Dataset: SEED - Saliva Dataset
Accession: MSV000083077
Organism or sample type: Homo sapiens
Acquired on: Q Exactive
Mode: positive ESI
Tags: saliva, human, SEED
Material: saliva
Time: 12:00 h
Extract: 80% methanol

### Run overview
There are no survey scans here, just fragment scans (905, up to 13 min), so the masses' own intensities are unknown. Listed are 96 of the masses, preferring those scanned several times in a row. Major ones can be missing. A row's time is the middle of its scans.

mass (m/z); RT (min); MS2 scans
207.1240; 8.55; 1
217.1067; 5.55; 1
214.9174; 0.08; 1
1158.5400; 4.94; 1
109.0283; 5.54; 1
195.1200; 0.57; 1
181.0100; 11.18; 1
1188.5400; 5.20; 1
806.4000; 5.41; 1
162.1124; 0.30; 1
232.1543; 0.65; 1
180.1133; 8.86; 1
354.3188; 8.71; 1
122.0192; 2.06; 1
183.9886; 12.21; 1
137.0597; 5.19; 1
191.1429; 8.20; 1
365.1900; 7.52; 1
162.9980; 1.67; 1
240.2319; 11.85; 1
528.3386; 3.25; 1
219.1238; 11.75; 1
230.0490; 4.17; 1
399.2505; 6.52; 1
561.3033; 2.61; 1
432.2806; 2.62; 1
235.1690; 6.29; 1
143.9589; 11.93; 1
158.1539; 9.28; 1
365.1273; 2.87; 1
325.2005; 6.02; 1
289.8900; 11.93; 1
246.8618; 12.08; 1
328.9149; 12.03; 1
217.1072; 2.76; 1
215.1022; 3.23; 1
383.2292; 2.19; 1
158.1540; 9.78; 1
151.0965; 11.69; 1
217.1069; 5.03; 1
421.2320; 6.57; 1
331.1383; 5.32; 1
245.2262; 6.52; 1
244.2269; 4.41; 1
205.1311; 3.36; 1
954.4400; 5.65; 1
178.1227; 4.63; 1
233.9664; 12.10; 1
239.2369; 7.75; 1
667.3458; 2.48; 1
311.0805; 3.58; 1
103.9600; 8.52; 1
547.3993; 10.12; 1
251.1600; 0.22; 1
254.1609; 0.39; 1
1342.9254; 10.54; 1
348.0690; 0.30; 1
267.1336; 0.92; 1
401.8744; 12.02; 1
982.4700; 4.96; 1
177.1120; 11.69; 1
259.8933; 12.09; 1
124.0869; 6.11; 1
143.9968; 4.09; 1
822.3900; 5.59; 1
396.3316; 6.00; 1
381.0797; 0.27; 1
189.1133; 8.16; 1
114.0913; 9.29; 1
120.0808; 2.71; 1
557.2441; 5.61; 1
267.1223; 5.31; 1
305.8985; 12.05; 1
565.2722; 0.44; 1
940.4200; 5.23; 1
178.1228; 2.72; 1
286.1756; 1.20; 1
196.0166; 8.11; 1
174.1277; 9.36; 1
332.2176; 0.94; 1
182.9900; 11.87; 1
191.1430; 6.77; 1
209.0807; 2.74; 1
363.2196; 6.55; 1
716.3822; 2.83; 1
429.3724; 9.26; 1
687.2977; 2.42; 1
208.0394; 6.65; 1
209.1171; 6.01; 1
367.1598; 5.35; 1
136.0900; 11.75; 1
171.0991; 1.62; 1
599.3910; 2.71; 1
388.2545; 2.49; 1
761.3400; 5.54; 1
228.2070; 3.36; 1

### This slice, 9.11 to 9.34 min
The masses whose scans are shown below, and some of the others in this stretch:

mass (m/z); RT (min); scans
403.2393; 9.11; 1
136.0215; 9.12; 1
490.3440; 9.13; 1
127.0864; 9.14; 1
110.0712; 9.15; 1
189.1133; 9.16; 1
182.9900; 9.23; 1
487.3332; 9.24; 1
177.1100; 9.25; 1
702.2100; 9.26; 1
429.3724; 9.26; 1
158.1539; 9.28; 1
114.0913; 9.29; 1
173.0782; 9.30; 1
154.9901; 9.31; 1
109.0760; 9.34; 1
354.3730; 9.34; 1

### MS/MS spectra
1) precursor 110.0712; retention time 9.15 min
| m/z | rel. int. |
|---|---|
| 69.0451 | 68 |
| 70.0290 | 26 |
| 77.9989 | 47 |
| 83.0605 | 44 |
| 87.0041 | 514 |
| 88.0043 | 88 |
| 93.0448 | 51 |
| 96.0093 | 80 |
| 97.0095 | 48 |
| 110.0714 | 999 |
Likely formula C5H7N3 ([M+H]+, ion C5H8N3+).

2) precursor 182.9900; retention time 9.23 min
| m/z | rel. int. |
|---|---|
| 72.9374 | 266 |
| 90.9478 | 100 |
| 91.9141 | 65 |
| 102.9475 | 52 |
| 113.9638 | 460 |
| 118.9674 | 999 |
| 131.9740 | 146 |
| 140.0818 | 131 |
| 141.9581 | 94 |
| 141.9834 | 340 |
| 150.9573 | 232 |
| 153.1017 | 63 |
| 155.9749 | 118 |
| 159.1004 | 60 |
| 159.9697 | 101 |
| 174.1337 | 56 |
Reads as inorganic or metal-containing ion.

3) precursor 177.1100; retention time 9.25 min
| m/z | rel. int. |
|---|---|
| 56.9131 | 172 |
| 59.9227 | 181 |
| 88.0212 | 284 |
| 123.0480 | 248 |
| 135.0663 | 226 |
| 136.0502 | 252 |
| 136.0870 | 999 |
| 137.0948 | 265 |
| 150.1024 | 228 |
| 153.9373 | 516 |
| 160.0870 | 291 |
Unknown.

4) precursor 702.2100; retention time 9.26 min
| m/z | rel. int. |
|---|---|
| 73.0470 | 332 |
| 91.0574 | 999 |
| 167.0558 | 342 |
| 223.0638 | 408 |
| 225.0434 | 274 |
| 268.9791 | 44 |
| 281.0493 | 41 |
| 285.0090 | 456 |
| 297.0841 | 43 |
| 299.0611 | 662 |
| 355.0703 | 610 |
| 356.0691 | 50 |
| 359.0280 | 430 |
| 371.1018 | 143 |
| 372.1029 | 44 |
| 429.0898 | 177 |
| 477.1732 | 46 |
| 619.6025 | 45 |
Reads as siloxane background ion.

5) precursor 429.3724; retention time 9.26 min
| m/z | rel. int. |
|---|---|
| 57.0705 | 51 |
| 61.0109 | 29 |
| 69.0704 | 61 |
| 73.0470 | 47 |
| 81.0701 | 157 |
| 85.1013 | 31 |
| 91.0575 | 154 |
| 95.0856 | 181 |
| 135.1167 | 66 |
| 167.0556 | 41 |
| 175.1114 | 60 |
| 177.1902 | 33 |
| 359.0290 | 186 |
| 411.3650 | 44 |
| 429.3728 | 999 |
Likely formula C29H48O2 ([M+H]+, ion C29H49O2+). Likely class: Steroids and steroid derivatives.
Peaks:
57.0705: C4H9+
69.0704: C5H9+
81.0701: C6H9+
85.1013: C6H13+
95.0856: C7H11+
135.1167: C10H15+
175.1114: C12H15O+
429.3728: precursor
Chance of each structure for C29H48O2 [M+H]+:
CCC(CCC(C)C1CCC2C3C(=O)C=C4CC(O)CCC4(C)C3CCC12C)C(C)C: 28%
6alpha-hydroxystigmast-4-en-3-one, CCC(CCC(C)C1CCC2C3CC(O)C4=CC(=O)CCC4(C)C3CCC12C)C(C)C: 9%
CC(C)C(CCO)CCC(C)C1CCC2C3C(=O)C=C4CCCCC4(C)C3CCC12C: 6%
CCC(CCC(C)C1CCC2C3C(C=O)=C4CC(O)CCC4(C)C3CCC12C)C(C)C: 4%
none of these: 53%

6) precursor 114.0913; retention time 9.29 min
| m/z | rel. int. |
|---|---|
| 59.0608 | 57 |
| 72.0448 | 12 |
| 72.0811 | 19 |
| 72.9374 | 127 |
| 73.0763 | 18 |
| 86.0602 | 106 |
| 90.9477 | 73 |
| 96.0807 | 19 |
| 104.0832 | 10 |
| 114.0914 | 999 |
The ion is C6H12NO+.

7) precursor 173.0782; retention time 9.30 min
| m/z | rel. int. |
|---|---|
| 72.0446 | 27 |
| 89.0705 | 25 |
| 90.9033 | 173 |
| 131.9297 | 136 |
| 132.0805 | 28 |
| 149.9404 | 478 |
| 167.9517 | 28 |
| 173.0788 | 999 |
Reads as inorganic or metal-containing ion.

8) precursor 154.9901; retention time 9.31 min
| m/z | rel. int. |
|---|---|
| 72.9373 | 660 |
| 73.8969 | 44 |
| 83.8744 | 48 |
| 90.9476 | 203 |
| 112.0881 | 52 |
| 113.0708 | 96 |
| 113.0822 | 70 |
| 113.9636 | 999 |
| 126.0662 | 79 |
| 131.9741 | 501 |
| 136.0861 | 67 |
Reads as inorganic or metal-containing ion.

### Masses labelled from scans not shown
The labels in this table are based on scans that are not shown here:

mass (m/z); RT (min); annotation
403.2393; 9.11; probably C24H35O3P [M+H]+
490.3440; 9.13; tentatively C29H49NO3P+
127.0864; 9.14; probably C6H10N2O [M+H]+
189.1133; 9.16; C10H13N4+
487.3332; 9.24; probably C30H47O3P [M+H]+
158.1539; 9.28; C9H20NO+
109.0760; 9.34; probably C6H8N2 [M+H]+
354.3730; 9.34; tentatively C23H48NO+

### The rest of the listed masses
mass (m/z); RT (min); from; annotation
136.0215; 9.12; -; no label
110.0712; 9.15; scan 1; probably C5H7N3 [M+H]+
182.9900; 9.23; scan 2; probably an inorganic or metal-containing ion
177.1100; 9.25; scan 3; no label
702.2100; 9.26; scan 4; probably a siloxane background ion
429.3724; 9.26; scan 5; probably C29H48O2 [M+H]+
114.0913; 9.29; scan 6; probably C6H12NO+
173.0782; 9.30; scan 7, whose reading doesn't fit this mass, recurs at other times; no label (perhaps background, or a peak's tail)
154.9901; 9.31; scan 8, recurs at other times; probably an inorganic or metal-containing ion (perhaps background, or a peak's tail)